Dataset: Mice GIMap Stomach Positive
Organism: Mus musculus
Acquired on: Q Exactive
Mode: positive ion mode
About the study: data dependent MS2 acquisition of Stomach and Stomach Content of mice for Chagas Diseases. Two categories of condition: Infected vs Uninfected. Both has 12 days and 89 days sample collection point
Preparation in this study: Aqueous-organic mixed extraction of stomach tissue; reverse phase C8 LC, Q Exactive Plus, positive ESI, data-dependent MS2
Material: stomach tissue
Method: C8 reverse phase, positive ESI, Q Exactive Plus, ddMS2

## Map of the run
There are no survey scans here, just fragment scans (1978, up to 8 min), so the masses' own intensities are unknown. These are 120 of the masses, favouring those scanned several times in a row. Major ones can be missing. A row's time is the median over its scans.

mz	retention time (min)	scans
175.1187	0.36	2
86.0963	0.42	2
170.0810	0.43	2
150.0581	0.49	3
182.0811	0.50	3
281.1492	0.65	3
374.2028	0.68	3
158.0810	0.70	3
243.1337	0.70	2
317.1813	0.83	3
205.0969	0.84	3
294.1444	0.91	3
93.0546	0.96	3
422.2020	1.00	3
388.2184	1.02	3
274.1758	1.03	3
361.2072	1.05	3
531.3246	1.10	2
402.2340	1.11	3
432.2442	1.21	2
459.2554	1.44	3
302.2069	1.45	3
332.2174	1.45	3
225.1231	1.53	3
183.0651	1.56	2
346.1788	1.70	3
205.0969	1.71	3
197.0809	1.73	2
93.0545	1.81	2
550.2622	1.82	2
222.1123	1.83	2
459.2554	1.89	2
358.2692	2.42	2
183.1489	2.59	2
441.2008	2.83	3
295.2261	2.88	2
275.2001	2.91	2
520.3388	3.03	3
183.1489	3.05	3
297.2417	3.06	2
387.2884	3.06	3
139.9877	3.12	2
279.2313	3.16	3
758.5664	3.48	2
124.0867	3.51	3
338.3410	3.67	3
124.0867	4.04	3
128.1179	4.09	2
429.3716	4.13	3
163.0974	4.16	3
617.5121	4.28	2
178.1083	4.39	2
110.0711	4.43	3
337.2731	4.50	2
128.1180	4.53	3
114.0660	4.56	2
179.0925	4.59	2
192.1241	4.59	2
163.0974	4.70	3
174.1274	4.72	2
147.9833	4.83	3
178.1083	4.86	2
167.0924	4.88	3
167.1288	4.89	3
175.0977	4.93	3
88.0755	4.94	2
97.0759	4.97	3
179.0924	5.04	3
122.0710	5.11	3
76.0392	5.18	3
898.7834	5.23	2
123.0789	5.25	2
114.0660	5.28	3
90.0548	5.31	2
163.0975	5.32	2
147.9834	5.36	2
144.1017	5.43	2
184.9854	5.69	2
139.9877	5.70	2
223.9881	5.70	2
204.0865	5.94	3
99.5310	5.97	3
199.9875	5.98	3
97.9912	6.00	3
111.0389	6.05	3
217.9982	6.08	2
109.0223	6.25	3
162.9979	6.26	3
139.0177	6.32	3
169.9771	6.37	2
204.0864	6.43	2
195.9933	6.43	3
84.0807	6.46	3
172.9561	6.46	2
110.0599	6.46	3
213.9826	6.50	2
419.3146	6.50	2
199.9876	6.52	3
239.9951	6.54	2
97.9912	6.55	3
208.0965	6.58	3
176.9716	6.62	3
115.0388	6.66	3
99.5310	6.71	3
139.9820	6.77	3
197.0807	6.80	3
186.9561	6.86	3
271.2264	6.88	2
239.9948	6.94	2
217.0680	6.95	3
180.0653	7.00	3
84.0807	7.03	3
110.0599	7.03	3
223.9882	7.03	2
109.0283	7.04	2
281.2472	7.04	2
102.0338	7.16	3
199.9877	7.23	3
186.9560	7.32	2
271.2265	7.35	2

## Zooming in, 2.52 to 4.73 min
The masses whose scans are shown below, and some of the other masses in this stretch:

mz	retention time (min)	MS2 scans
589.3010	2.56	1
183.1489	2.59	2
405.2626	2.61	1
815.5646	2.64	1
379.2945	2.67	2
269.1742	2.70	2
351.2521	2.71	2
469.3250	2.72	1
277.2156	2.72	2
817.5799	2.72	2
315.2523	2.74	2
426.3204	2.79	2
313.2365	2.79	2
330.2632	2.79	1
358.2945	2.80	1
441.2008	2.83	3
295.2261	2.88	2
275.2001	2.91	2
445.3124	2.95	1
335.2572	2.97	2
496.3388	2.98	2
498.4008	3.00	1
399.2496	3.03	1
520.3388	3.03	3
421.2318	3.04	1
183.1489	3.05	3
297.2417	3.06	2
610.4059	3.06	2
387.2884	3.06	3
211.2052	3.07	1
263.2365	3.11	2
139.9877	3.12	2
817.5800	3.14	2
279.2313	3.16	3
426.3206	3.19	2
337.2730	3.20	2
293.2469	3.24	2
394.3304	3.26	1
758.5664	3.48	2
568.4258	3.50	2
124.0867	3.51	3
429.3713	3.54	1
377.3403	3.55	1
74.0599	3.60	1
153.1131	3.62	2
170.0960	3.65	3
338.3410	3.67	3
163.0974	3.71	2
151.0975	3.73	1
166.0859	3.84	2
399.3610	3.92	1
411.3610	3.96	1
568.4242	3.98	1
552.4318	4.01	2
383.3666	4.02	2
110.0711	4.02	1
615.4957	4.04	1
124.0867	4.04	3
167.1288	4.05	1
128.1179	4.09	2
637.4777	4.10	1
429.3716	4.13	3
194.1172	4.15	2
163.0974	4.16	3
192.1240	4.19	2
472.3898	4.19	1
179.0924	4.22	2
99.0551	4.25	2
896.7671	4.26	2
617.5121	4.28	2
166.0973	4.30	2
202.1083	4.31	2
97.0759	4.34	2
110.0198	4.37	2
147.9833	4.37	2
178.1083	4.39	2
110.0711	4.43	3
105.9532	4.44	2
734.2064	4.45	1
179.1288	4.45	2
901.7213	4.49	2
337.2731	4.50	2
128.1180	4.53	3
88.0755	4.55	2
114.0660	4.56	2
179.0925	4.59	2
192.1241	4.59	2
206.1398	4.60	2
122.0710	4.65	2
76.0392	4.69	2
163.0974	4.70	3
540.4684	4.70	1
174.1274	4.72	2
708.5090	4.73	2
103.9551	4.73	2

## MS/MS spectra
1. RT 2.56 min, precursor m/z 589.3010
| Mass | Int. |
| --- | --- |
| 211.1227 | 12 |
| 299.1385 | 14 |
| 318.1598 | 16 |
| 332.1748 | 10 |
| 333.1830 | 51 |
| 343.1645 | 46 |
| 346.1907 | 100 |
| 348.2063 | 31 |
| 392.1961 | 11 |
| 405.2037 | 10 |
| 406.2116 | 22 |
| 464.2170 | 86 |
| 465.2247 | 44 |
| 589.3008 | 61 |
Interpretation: C33H41N4O6+; most likely C33H40N4O6 as [M+H]+. No structure assigned. Confidence 0.84. Likely class: Tetrapyrroles and derivatives.
Candidates for C33H40N4O6 [M+H]+, with the chance of each: CC=C1C(=CC2=NC(=Cc3[nH]c(CC4NC(=O)C(CC)=C4C)c(C)c3CCC(=O)O)C(CCC(=O)O)=C2C)NC(=O)C1C (in silico): 10%; none of these: 90%
Annotated peaks: 589.3008: C33H41N4O6+ (precursor); 465.2247: C26H31N3O5+•; 464.2170: C26H30N3O5+; 406.2116: C24H28N3O3+; 392.1961: C23H26N3O3+; 348.2063: C22H26N3O+; 346.1907: C22H24N3O+; 343.1645: C19H23N2O4+; 333.1830: C21H23N3O+•; 332.1748: C21H22N3O+; 318.1598: C20H20N3O+; 299.1385: C17H19N2O3+; 211.1227: C14H15N2+

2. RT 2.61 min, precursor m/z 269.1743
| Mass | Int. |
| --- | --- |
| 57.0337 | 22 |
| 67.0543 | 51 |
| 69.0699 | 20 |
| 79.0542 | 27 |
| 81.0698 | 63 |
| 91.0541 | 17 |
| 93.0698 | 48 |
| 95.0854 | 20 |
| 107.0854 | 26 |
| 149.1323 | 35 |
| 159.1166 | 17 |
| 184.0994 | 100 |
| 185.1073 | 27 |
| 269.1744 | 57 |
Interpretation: Ion formula C15H25O4+; adduct and structure open. Confidence 0.95.
Annotated peaks: 269.1744: C15H25O4+ (precursor); 159.1166: C12H15+; 149.1323: C11H17+; 107.0854: C8H11+; 95.0854: C7H11+; 93.0698: C7H9+; 91.0541: C7H7+; 81.0698: C6H9+; 79.0542: C6H7+; 69.0699: C5H9+; 67.0543: C5H7+; 57.0337: C3H5O+

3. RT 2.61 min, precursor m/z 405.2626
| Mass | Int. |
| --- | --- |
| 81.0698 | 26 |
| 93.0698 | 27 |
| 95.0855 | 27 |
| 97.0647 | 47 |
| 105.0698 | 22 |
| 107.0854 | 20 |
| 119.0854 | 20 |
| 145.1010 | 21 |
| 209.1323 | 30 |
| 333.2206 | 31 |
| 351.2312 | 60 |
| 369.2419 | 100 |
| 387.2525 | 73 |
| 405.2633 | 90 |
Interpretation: Mass differences fit H2O to 387.2525, 2 H2O to 369.2419, 3 H2O to 351.2312. Fragments with one fitting formula: 145.1010 C11H13+, 119.0854 C9H11+, 107.0854 C8H11+, 105.0698 C8H9+, 97.0647 C6H9O+, 95.0855 C7H11+, 93.0698 C7H9+, 81.0698 C6H9+.

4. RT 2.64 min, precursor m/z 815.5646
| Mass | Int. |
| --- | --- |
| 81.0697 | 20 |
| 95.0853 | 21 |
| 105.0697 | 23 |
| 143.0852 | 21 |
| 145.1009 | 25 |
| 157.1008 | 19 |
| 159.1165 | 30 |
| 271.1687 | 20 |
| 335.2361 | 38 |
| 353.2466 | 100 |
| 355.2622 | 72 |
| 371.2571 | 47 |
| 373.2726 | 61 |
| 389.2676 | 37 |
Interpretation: Fragments with one fitting formula: 159.1165 C12H15+, 157.1008 C12H13+, 145.1009 C11H13+, 143.0852 C11H11+, 105.0697 C8H9+, 95.0853 C7H11+, 81.0697 C6H9+.

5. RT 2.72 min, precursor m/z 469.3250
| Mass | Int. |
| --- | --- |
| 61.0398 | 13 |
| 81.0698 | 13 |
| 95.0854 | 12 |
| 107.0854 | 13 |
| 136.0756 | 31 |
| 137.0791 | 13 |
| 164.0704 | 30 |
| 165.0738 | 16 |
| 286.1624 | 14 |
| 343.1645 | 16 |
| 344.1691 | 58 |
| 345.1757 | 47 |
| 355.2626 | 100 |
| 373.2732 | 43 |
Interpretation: C25H45N2O6+; most likely C25H41NO6 as [M+NH4]+. No structure assigned. This scan alone may not settle the call. Confidence 0.72.
Candidates for C25H41NO6 [M+NH4]+, with the chance of each: CC(CCC(=O)O)C1CCC2C3C(O)CC4CC(OC(N)=O)CCC4(C)C3CC(O)C12C (in silico): 16%; none of these: 84%
Annotated peaks: 373.2732: C24H37O3+; 355.2626: C24H35O2+; 164.0704: C9H10NO2+; 136.0756: C8H10NO+; 107.0854: C8H11+; 95.0854: C7H11+; 81.0698: C6H9+

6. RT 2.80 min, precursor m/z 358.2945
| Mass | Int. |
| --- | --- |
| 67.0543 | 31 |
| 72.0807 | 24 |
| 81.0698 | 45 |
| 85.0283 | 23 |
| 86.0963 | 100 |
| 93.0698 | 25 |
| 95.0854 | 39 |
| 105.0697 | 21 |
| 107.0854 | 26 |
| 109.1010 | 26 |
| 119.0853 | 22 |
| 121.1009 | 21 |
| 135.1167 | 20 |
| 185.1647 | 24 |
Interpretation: Best ion formula, uncertain: C20H40NO4+. This scan alone may not settle the call. Confidence 0.80.
Annotated peaks: 135.1167: C10H15+; 121.1009: C9H13+; 119.0853: C9H11+; 109.1010: C8H13+; 107.0854: C8H11+; 105.0697: C8H9+; 95.0854: C7H11+; 93.0698: C7H9+; 86.0963: C5H12N+; 85.0283: C4H5O2+; 81.0698: C6H9+; 72.0807: C4H10N+; 67.0543: C5H7+

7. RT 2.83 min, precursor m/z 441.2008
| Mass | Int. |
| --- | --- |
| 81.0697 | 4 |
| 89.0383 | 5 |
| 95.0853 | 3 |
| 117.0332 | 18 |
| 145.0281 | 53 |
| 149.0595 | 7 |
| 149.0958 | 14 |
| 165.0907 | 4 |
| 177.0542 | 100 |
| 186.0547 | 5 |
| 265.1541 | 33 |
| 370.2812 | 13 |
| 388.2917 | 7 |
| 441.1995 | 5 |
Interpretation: Likely Diferuloyl putrescine, COc1cc(C=CC(=O)NCCCCNC(=O)C=Cc2ccc(O)c(OC)c2)ccc1O (C24H28N2O6, [M+H]+). Confidence 0.83. Likely class: Cinnamic acids and derivatives.
Candidates for C24H28N2O6 [M+H]+, with the chance of each: Diferuloyl putrescine, COc1cc(C=CC(=O)NCCCCNC(=O)C=Cc2ccc(O)c(OC)c2)ccc1O: 83%; none of these: 17%
Annotated peaks: 441.1995: C24H29N2O6+ (precursor); 265.1541: C14H21N2O3+ from *NCCCCNC(=O)C=Cc1ccc(O)c(OC)c1; 186.0547: C11H8NO2+; 177.0542: C10H9O3+ feruloyl acylium; 165.0907: C10H13O2+; 149.0958: C10H13O+; 149.0595: C9H9O2+ from *C=Cc1ccc(O)c(OC)c1; 145.0281: C9H5O2+; 117.0332: C8H5O+; 89.0383: C7H5+

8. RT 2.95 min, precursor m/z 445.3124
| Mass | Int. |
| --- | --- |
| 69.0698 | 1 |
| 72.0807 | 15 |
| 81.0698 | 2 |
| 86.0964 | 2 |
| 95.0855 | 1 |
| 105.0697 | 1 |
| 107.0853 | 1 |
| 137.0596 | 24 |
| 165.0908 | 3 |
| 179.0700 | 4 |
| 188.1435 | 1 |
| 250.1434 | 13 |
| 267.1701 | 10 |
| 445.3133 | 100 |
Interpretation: Ion formula C22H46NaO7+; adduct and structure open. This ion alone may not settle the call.

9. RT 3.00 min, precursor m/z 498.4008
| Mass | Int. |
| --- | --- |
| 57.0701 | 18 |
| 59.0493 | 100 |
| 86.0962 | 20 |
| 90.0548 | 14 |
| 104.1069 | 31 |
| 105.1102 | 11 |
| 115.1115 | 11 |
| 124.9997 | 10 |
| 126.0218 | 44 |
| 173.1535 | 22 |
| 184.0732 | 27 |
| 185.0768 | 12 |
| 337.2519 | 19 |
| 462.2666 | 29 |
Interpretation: Ion formula C25H56NO8+; adduct and structure open. Confidence 0.92. Likely class: Organooxygen compounds. This scan alone may not settle the call.
Annotated peaks: 173.1535: C10H21O2+; 115.1115: C7H15O+; 59.0493: C3H7O+; 57.0701: C4H9+

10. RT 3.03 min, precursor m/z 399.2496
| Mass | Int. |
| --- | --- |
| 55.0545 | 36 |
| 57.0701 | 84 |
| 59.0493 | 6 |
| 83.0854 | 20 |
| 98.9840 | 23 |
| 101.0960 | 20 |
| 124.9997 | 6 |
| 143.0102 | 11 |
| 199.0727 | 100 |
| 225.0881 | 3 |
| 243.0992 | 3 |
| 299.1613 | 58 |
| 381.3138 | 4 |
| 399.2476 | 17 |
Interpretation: Putatively Tri(butoxyethyl)phosphate (C18H39O7P, [M+H]+): CCCCOCCOP(=O)(OCCOCCCC)OCCOCCCC. (Organic phosphoric acids and derivatives).
Annotated peaks: 399.2476: C18H40O7P+ (precursor); 299.1613: C12H28O6P+; 243.0992: C8H20O6P+; 225.0881: C8H18O5P+; 199.0727: C6H16O5P+; 143.0102: C2H8O5P+; 124.9997: C2H6O4P+; 101.0960: C6H13O+; 98.9840: H4O4P+; 83.0854: C6H11+; 59.0493: C3H7O+; 57.0701: C4H9+; 55.0545: C4H7+

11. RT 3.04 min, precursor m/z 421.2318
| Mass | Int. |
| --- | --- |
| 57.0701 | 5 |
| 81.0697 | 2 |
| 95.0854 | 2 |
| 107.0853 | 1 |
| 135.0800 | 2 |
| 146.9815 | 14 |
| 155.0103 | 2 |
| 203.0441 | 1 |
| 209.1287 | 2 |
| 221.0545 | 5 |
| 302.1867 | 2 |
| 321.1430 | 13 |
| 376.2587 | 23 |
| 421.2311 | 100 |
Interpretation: Elutes with scan 10, and together they fit one molecule, C18H39O7P, as [M+H]+ there and [M+Na]+ here. So this ion is probably C18H39NaO7P+.
Annotated peaks: 421.2311: C18H39NaO7P+ (precursor); 321.1430: C12H27NaO6P+; 221.0545: C6H15NaO5P+; 203.0441: C6H13NaO4P+; 146.9815: C2H5NaO4P+; 135.0800: C9H11O+; 107.0853: C8H11+; 95.0854: C7H11+; 81.0697: C6H9+; 57.0701: C4H9+

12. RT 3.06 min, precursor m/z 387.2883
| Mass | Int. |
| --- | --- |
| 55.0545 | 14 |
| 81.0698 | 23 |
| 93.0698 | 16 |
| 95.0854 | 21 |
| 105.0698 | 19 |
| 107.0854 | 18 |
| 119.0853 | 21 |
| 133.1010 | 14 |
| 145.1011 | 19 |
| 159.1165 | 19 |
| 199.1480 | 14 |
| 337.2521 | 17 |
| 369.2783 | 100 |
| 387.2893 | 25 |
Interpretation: Likely COC(=O)CCC(C)C1CCC2C3C(O)C(O)C4CC(O)CCC4(C)C3CCC12C or a close isomer (C25H42O5, [M+H-2H2O]+). Confidence 0.81. Likely class: Steroids and steroid derivatives.
Candidates, with the chance of each: COC(=O)CCC(C)C1CCC2C3C(O)C(O)C4CC(O)CCC4(C)C3CCC12C as [M+H-2H2O]+: 22%; COC(=O)CCC(C)C1CCC2C3C(O)CC4(O)CC(O)CCC4(C)C3CCC12C as [M+H-2H2O]+: 8%; COC(=O)CCC(C)C1CCC2C3CC(=O)C4CC(O)CCC4(C)C3CCC12C as [M+H-H2O]+: 4%; none of these: 66%
Annotated peaks: 387.2893: C25H39O3+ (precursor); 369.2783: C25H37O2+ loss of H2O; 337.2521: C24H33O+; 199.1480: C15H19+; 159.1165: C12H15+; 145.1011: C11H13+; 133.1010: C10H13+; 119.0853: C9H11+; 107.0854: C8H11+; 105.0698: C8H9+; 95.0854: C7H11+; 93.0698: C7H9+; 81.0698: C6H9+; 55.0545: C4H7+

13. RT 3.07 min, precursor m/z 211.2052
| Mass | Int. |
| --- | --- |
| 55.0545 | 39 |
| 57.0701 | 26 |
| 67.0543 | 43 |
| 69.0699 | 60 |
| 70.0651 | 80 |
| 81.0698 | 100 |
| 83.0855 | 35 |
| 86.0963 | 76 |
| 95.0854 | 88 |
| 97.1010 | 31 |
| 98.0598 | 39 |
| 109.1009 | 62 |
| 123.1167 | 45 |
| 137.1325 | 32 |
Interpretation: Fragments with one fitting formula: 137.1325 C10H17+, 123.1167 C9H15+, 109.1009 C8H13+, 97.1010 C7H13+, 95.0854 C7H11+, 83.0855 C6H11+, 81.0698 C6H9+, 69.0699 C5H9+, 67.0543 C5H7+, 57.0701 C4H9+, 55.0545 C4H7+.

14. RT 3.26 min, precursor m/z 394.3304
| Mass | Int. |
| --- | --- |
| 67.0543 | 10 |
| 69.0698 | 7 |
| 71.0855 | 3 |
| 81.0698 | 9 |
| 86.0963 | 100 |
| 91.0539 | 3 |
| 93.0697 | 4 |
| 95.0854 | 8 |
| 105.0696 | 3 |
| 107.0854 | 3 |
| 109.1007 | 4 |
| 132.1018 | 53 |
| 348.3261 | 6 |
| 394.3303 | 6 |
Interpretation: Tentatively the lipid FA 18:2 amide of leucine (C24H43NO3, [M+H]+). Confidence 0.62.
Annotated peaks: 394.3303: C24H44NO3+ (precursor); 348.3261: C23H42NO+ loss of CH2O2; 132.1018: C6H14NO2+; 109.1007: C8H13+; 95.0854: C7H11+; 86.0963: C5H12N+; 81.0698: C6H9+; 69.0698: C5H9+; 67.0543: C5H7+

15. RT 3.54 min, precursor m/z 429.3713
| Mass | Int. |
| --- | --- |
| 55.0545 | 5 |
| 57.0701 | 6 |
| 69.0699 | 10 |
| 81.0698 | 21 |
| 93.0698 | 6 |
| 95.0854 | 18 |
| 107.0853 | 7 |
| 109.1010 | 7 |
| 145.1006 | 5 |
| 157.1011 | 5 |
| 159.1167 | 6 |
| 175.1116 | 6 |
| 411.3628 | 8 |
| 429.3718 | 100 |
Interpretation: C29H49O2+; most likely C29H48O2 as [M+H]+. No structure assigned. Confidence 0.96. Likely class: Steroids and steroid derivatives.
Candidates for C29H48O2 [M+H]+, with the chance of each: CCC(CCC(C)C1CCC2C3C(=O)C=C4CC(O)CCC4(C)C3CCC12C)C(C)C: 46%; Stigmastane-3,6-dione, CCC(CCC(C)C1CCC2C3CC(=O)C4CC(=O)CCC4(C)C3CCC12C)C(C)C: 8%; CCC(CCC(C)C1CCC2C3C(C=O)=C4CC(O)CCC4(C)C3CCC12C)C(C)C: 4%; CCC(CCC(C)C1CCC2C3C(=O)C(=O)C4CCCCC4(C)C3CCC12C)C(C)C: 3%; none of these: 39%
Annotated peaks: 429.3718: C29H49O2+ (precursor); 411.3628: C29H47O+ loss of H2O; 175.1116: C12H15O+; 159.1167: C12H15+; 157.1011: C12H13+; 145.1006: C11H13+; 109.1010: C8H13+; 107.0853: C8H11+; 95.0854: C7H11+; 93.0698: C7H9+; 81.0698: C6H9+; 69.0699: C5H9+; 57.0701: C4H9+; 55.0545: C4H7+

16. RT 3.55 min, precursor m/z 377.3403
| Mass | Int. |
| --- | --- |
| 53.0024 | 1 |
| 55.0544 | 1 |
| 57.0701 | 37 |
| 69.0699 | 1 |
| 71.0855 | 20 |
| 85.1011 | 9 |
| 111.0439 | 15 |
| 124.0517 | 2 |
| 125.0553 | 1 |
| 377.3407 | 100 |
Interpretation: Ion formula C25H45O2+; adduct and structure open. Confidence 1.00. Likely class: Phenols.
Annotated peaks: 377.3407: C25H45O2+ (precursor); 111.0439: C6H7O2+; 85.1011: C6H13+; 71.0855: C5H11+; 57.0701: C4H9+

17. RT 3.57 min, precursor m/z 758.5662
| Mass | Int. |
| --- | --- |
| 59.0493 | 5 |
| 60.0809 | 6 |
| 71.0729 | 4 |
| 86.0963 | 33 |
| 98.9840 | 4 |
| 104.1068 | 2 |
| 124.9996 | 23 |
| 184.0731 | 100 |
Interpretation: Level 3: PC 34:2 | C42H80NO8P | [M+H]+. Only the total of carbons and double bonds is known.
Annotated peaks: 184.0731: C5H15NO4P+; 124.9996: C2H6O4P+; 86.0963: C5H12N+; 60.0809: C3H10N+; 59.0493: C3H7O+

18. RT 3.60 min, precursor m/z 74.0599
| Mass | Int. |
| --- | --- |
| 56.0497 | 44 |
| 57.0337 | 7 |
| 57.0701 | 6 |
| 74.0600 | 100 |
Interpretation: Tentatively Aminoacetone, CC(=O)CN (C3H7NO, [M+H]+). Confidence 0.52.
Candidates for C3H7NO [M+H]+, with the chance of each: Aminoacetone, CC(=O)CN: 52%; none of these: 48%
Annotated peaks: 74.0600: C3H8NO+ (precursor); 57.0337: C3H5O+ loss of NH3; 56.0497: C3H6N+ loss of H2O

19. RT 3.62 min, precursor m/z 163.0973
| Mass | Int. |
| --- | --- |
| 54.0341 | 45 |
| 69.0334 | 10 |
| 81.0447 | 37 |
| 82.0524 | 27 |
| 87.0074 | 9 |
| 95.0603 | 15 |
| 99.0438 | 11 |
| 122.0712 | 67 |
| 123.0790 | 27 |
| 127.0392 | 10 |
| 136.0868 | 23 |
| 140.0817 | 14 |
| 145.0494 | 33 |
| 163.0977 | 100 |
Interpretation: Precursor ion composition C8H11N4+; no structure assigned.
Annotated peaks: 163.0977: C8H11N4+ (precursor); 136.0868: C7H10N3+ loss of HCN; 123.0790: C6H9N3+•; 122.0712: C6H8N3+ loss of C2H3N; 95.0603: C5H7N2+ loss of C3H4N2; 81.0447: C4H5N2+ loss of C4H6N2; 54.0341: C3H4N+

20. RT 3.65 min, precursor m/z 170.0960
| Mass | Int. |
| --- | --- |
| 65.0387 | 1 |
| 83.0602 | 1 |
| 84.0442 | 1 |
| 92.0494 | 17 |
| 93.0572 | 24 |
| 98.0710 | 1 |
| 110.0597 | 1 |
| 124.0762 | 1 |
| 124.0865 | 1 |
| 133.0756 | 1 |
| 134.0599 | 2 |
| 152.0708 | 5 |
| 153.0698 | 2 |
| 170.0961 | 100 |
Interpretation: Ion formula C12H12N+; adduct and structure open. Confidence 1.00. Likely class: Benzene and substituted derivatives.
Annotated peaks: 170.0961: C12H12N+ (precursor); 153.0698: C12H9+ loss of NH3; 93.0572: C6H7N+•; 92.0494: C6H6N+ loss of C6H6; 65.0387: C5H5+

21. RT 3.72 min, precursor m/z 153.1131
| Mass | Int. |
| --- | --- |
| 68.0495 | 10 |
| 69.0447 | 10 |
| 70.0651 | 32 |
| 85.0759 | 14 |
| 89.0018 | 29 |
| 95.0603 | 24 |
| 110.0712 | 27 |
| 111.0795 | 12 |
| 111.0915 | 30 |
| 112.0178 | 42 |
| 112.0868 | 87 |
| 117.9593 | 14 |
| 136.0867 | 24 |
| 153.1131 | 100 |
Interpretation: Ion formula C7H13N4+; adduct and structure open. Confidence 1.00.
Annotated peaks: 153.1131: C7H13N4+ (precursor); 136.0867: C7H10N3+ loss of NH3; 112.0868: C5H10N3+ loss of C2H3N; 111.0915: C6H11N2+ loss of CH2N2; 110.0712: C5H8N3+ loss of C2H5N; 95.0603: C5H7N2+ loss of C2H6N2; 85.0759: C4H9N2+ loss of C3H4N2; 70.0651: C4H8N+ loss of C3H5N3; 69.0447: C3H5N2+ loss of C4H8N2; 68.0495: C4H6N+ loss of C3H7N3

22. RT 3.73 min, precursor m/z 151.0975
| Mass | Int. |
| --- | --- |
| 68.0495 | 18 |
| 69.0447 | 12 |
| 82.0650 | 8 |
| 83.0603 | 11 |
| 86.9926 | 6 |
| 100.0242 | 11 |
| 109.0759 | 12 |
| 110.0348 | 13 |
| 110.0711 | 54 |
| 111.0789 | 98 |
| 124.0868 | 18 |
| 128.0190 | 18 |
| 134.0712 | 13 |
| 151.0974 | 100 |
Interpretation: Ion formula C7H11N4+; adduct and structure open. Confidence 0.99.
Annotated peaks: 151.0974: C7H11N4+ (precursor); 134.0712: C7H8N3+ loss of NH3; 124.0868: C6H10N3+ loss of HCN; 110.0711: C5H8N3+ loss of C2H3N; 109.0759: C6H9N2+ loss of CH2N2; 83.0603: C4H7N2+ loss of C3H4N2; 82.0650: C5H8N+ loss of C2H3N3; 69.0447: C3H5N2+ loss of C4H6N2; 68.0495: C4H6N+ loss of C3H5N3

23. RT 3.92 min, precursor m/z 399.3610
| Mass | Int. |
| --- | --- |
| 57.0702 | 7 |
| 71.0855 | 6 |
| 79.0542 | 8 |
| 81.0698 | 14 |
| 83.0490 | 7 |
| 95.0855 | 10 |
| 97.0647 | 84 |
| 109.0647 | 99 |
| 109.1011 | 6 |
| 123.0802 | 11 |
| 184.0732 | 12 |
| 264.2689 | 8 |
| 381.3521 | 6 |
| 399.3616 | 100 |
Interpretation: Tentatively campest-4-en-3-one, CC(C)C(C)CCC(C)C1CCC2C3CCC4=CC(=O)CCC4(C)C3CCC12C (C28H46O, [M+H]+). Confidence 0.68. Likely class: Steroids and steroid derivatives.
Candidates for C28H46O [M+H]+, with the chance of each: campest-4-en-3-one, CC(C)C(C)CCC(C)C1CCC2C3CCC4=CC(=O)CCC4(C)C3CCC12C: 68%; CCC(C)CCCC(C)C1CCC2C3CCC4=CC(=O)CCC4(C)C3CCC12C: 3%; none of these: 29%
Annotated peaks: 399.3616: C28H47O+ (precursor); 381.3521: C28H45+ loss of H2O; 123.0802: C8H11O+; 109.1011: C8H13+; 109.0647: C7H9O+; 97.0647: C6H9O+; 95.0855: C7H11+; 83.0490: C5H7O+; 81.0698: C6H9+; 79.0542: C6H7+; 71.0855: C5H11+; 57.0702: C4H9+

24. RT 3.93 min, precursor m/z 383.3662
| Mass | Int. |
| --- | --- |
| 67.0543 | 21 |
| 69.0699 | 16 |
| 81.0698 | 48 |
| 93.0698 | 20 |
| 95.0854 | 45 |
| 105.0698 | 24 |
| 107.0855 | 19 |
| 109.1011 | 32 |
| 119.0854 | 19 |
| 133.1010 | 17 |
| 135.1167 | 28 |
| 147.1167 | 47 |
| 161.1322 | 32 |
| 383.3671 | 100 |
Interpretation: Ion formula C28H47+; adduct and structure open. Confidence 1.00. Likely class: Steroids and steroid derivatives.
Annotated peaks: 383.3671: C28H47+ (precursor); 161.1322: C12H17+; 147.1167: C11H15+; 135.1167: C10H15+; 133.1010: C10H13+; 119.0854: C9H11+; 109.1011: C8H13+; 107.0855: C8H11+; 105.0698: C8H9+; 95.0854: C7H11+; 93.0698: C7H9+; 81.0698: C6H9+; 69.0699: C5H9+; 67.0543: C5H7+

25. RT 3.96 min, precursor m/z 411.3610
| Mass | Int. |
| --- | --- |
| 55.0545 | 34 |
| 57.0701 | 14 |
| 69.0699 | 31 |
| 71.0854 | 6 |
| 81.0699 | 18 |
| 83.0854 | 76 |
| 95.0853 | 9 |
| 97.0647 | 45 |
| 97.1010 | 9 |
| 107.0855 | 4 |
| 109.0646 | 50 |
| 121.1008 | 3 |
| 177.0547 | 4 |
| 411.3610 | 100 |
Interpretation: Tentatively Stigmasta-4,22-dien-3-one, CCC(C=CC(C)C1CCC2C3CCC4=CC(=O)CCC4(C)C3CCC12C)C(C)C (C29H46O, [M+H]+). Confidence 0.58. Likely class: Steroids and steroid derivatives.
Candidates for C29H46O [M+H]+, with the chance of each: Stigmasta-4,22-dien-3-one, CCC(C=CC(C)C1CCC2C3CCC4=CC(=O)CCC4(C)C3CCC12C)C(C)C: 58%; none of these: 42%
Annotated peaks: 411.3610: C29H47O+ (precursor); 109.0646: C7H9O+; 107.0855: C8H11+; 97.1010: C7H13+; 97.0647: C6H9O+; 95.0853: C7H11+; 83.0854: C6H11+; 81.0699: C6H9+; 71.0854: C5H11+; 69.0699: C5H9+; 57.0701: C4H9+; 55.0545: C4H7+

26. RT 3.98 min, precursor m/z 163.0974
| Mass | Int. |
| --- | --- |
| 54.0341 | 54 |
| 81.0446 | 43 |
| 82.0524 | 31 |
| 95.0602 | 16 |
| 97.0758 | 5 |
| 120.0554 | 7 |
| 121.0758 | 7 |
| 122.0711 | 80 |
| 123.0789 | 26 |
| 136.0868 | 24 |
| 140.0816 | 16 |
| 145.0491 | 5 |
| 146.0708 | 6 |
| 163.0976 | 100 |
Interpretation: Ion formula C8H11N4+; adduct and structure open. Confidence 1.00.
Annotated peaks: 163.0976: C8H11N4+ (precursor); 146.0708: C8H8N3+ loss of NH3; 136.0868: C7H10N3+ loss of HCN; 123.0789: C6H9N3+•; 122.0711: C6H8N3+ loss of C2H3N; 121.0758: C7H9N2+ loss of CH2N2; 120.0554: C6H6N3+ loss of C2H5N; 97.0758: C5H9N2+ loss of C3H2N2; 95.0602: C5H7N2+ loss of C3H4N2; 81.0446: C4H5N2+ loss of C4H6N2; 54.0341: C3H4N+

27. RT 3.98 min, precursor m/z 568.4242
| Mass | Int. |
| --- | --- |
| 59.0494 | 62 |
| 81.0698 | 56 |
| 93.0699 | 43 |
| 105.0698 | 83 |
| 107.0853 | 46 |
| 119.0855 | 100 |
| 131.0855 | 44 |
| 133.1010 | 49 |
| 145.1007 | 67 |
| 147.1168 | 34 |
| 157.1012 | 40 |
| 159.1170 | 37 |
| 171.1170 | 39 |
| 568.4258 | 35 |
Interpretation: Formula candidates: C38H54N3O+ 0.09. Fragments with one fitting formula: 171.1170 C13H15+, 159.1170 C12H15+, 157.1012 C12H13+, 147.1168 C11H15+, 145.1007 C11H13+, 133.1010 C10H13+, 131.0855 C10H11+, 119.0855 C9H11+, 107.0853 C8H11+, 105.0698 C8H9+, 93.0699 C7H9+, 81.0698 C6H9+, 59.0494 C3H7O+.

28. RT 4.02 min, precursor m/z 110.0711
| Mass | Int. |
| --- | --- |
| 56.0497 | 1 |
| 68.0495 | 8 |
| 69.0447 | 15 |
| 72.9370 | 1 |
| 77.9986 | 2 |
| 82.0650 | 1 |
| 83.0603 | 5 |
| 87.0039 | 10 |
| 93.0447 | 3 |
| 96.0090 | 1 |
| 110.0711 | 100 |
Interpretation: Ion formula C5H8N3+; adduct and structure open. Confidence 1.00.
Annotated peaks: 110.0711: C5H8N3+ (precursor); 93.0447: C5H5N2+ loss of NH3; 83.0603: C4H7N2+ loss of HCN; 69.0447: C3H5N2+ loss of C2H3N; 68.0495: C4H6N+ loss of CH2N2; 56.0497: C3H6N+ loss of C2H2N2

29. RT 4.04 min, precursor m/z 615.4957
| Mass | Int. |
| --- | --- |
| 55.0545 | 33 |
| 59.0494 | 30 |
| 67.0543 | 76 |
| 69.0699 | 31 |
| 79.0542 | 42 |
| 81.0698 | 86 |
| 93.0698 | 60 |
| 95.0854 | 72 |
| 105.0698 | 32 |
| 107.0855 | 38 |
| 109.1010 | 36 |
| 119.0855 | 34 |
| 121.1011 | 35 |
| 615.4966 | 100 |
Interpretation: C39H67O5+; most likely C39H66O5 as [M+H]+. No structure assigned. Confidence 0.95. Likely class: Glycerolipids.
Annotated peaks: 615.4966: C39H67O5+ (precursor); 121.1011: C9H13+; 119.0855: C9H11+; 109.1010: C8H13+; 107.0855: C8H11+; 105.0698: C8H9+; 95.0854: C7H11+; 93.0698: C7H9+; 81.0698: C6H9+; 79.0542: C6H7+; 69.0699: C5H9+; 67.0543: C5H7+; 59.0494: C3H7O+; 55.0545: C4H7+

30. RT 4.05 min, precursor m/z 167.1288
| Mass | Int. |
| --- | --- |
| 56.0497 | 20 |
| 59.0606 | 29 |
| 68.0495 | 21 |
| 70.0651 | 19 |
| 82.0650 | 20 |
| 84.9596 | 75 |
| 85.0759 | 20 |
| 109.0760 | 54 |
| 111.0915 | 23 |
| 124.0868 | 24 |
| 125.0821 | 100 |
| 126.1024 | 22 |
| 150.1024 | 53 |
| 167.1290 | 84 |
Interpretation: Ion formula C8H15N4+; adduct and structure open. Confidence 1.00.
Annotated peaks: 167.1290: C8H15N4+ (precursor); 150.1024: C8H12N3+ loss of NH3; 126.1024: C6H12N3+ loss of C2H3N; 125.0821: C5H9N4+ loss of C3H6; 124.0868: C6H10N3+ loss of C2H5N; 111.0915: C6H11N2+ loss of C2H4N2; 109.0760: C6H9N2+ loss of C2H6N2; 85.0759: C4H9N2+ loss of C4H6N2; 82.0650: C5H8N+ loss of C3H7N3; 70.0651: C4H8N+ loss of C4H7N3; 68.0495: C4H6N+ loss of C4H9N3; 59.0606: C2H7N2+; 56.0497: C3H6N+

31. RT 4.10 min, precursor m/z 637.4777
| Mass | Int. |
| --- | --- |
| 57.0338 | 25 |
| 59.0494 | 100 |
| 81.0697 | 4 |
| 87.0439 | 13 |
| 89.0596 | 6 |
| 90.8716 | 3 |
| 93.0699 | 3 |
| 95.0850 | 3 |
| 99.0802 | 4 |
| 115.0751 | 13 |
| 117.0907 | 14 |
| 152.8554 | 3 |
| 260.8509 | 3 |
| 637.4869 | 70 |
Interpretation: Elutes with scan 29, and together they fit one molecule, C39H66O5, as [M+H]+ there and [M+Na]+ here. Without that clue: Fragments with one fitting formula: 117.0907 C6H13O2+, 115.0751 C6H11O2+, 89.0596 C4H9O2+, 87.0439 C4H7O2+, 59.0494 C3H7O+, 57.0338 C3H5O+.

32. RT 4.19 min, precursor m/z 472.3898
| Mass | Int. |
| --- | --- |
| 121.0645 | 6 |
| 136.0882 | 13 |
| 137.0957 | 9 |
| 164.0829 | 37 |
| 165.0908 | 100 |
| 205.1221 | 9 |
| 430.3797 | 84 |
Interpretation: Formula candidates: C27H55NO3P+ 0.21; C29H50N3O2+ 0.17. Mass differences fit C2H2O to 430.3797. Fragments with one fitting formula: 137.0957 C9H13O+, 121.0645 C8H9O+.

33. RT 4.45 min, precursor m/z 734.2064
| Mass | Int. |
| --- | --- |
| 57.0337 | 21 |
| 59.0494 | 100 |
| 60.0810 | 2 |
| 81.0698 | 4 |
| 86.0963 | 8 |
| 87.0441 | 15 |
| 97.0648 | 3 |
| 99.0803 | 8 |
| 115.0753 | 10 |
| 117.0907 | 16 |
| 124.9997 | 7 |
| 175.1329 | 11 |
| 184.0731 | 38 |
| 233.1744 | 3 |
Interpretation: Formula candidates: C37H36NO15+ 0.55. If C37H36NO15+: fragments: 175.1329 C9H19O3+, 117.0907 C6H13O2+, 115.0753 C6H11O2+, 99.0803 C6H11O+, 87.0441 C4H7O2+, 59.0494 C3H7O+, 57.0337 C3H5O+.

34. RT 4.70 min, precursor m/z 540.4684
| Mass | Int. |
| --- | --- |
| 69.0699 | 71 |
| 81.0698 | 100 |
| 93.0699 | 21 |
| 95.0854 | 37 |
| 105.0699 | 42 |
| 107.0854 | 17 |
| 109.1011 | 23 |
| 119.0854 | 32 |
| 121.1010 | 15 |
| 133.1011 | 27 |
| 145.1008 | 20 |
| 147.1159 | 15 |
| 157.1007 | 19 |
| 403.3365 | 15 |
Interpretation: Fragments with one fitting formula: 157.1007 C12H13+, 145.1008 C11H13+, 133.1011 C10H13+, 121.1010 C9H13+, 119.0854 C9H11+, 109.1011 C8H13+, 107.0854 C8H11+, 105.0699 C8H9+, 95.0854 C7H11+, 93.0699 C7H9+, 81.0698 C6H9+, 69.0699 C5H9+.

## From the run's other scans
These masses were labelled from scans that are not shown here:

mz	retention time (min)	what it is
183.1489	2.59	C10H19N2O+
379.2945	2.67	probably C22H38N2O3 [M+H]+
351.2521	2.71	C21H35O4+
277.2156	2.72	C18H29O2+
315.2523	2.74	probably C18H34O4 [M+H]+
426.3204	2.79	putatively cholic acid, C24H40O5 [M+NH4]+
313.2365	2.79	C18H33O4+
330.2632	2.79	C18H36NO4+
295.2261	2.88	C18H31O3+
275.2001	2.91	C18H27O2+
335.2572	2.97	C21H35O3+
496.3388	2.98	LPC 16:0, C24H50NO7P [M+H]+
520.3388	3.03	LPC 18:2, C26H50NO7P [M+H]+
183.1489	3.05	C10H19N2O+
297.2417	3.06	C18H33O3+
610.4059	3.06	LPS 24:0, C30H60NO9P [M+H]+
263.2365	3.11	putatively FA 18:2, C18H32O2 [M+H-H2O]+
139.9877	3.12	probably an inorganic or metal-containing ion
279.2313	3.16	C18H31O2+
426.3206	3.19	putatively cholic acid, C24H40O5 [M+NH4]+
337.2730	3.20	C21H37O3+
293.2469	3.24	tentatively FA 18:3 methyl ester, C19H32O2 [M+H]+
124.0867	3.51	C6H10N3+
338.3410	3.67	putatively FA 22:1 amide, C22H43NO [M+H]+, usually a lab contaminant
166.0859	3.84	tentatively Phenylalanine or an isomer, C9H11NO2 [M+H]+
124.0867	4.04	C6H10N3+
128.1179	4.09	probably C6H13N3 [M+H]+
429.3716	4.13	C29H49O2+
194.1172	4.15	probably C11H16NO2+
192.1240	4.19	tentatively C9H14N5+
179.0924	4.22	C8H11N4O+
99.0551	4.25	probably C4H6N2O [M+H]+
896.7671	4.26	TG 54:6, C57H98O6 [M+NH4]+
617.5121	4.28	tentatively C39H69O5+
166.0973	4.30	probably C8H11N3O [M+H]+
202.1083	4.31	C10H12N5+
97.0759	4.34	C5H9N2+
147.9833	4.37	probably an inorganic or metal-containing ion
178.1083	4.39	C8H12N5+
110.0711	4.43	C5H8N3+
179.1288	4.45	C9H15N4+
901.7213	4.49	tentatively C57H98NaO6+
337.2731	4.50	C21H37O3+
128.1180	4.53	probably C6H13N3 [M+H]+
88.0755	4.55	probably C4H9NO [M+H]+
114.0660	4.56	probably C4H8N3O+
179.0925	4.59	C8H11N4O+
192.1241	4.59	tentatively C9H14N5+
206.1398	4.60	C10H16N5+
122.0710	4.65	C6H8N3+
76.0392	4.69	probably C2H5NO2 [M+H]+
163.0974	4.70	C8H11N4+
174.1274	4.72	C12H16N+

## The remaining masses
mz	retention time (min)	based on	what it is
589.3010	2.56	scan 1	probably C33H40N4O6 [M+H]+
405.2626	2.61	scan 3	not assigned
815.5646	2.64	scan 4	not assigned
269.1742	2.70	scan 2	C15H25O4+
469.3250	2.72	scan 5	probably C25H41NO6 [M+NH4]+
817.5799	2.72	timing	probably [2M+H]+ of the molecule that gives 426.3204 (putatively cholic acid)
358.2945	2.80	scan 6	tentatively C20H40NO4+
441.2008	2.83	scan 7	likely Diferuloyl putrescine, C24H28N2O6 [M+H]+
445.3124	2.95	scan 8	probably C22H46NaO7+
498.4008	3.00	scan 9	probably C25H56NO8+
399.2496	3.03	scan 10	putatively Tri(butoxyethyl)phosphate, C18H39O7P [M+H]+, usually a lab contaminant
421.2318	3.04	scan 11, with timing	probably [M+Na]+ of the molecule that gives 399.2496 (putatively Tri(butoxyethyl)phosphate), usually a lab contaminant
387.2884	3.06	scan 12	likely COC(=O)CCC(C)C1CCC2C3C(O)C(O)C4CC(O)CCC4(C)C3CCC12C or an isomer, C25H42O5 [M+H-2H2O]+
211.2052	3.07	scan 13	not assigned
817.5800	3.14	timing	probably [2M+H]+ of the molecule that gives 426.3206 (putatively cholic acid)
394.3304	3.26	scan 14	tentatively FA 18:2 amide of leucine, C24H43NO3 [M+H]+
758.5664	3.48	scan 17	PC 34:2, C42H80NO8P [M+H]+
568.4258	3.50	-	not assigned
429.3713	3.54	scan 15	probably C29H48O2 [M+H]+
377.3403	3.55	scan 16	C25H45O2+
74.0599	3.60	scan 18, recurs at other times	tentatively Aminoacetone, C3H7NO [M+H]+ (perhaps background, or a peak's tail)
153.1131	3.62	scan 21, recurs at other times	C7H13N4+ (perhaps background, or a peak's tail)
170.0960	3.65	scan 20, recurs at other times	C12H12N+ (perhaps background, or a peak's tail)
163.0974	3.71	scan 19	C8H11N4+
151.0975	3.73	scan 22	C7H11N4+
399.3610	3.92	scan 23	tentatively campest-4-en-3-one, C28H46O [M+H]+
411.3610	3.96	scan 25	tentatively Stigmasta-4,22-dien-3-one, C29H46O [M+H]+
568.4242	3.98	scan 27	not assigned
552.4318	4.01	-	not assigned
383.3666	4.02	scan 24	C28H47+
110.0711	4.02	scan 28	C5H8N3+
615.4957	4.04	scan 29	probably C39H66O5 [M+H]+
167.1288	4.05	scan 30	C8H15N4+
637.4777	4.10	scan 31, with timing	probably [M+Na]+ of the molecule that gives 615.4957 (C39H66O5)
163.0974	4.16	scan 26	C8H11N4+
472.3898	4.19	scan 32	not assigned
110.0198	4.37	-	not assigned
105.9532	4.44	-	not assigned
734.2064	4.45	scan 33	not assigned
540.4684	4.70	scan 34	not assigned
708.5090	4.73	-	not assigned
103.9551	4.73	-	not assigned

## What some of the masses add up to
- At 2.79 min, 2 masses probably come from one molecule, putatively cholic acid (C24H40O5): 426.3204 [M+NH4]+ and 817.5799 [2M+H]+.
- At 3.03 min, 2 masses probably come from one molecule, putatively Tri(butoxyethyl)phosphate (C18H39O7P), usually a lab contaminant: 399.2496 [M+H]+ and 421.2318 [M+Na]+.
- At 3.19 min, 2 masses probably come from one molecule, putatively cholic acid (C24H40O5): 426.3206 [M+NH4]+ and 817.5800 [2M+H]+.
- At 4.04 min, 2 masses probably come from one molecule, C39H66O5: 615.4957 [M+H]+ and 637.4777 [M+Na]+.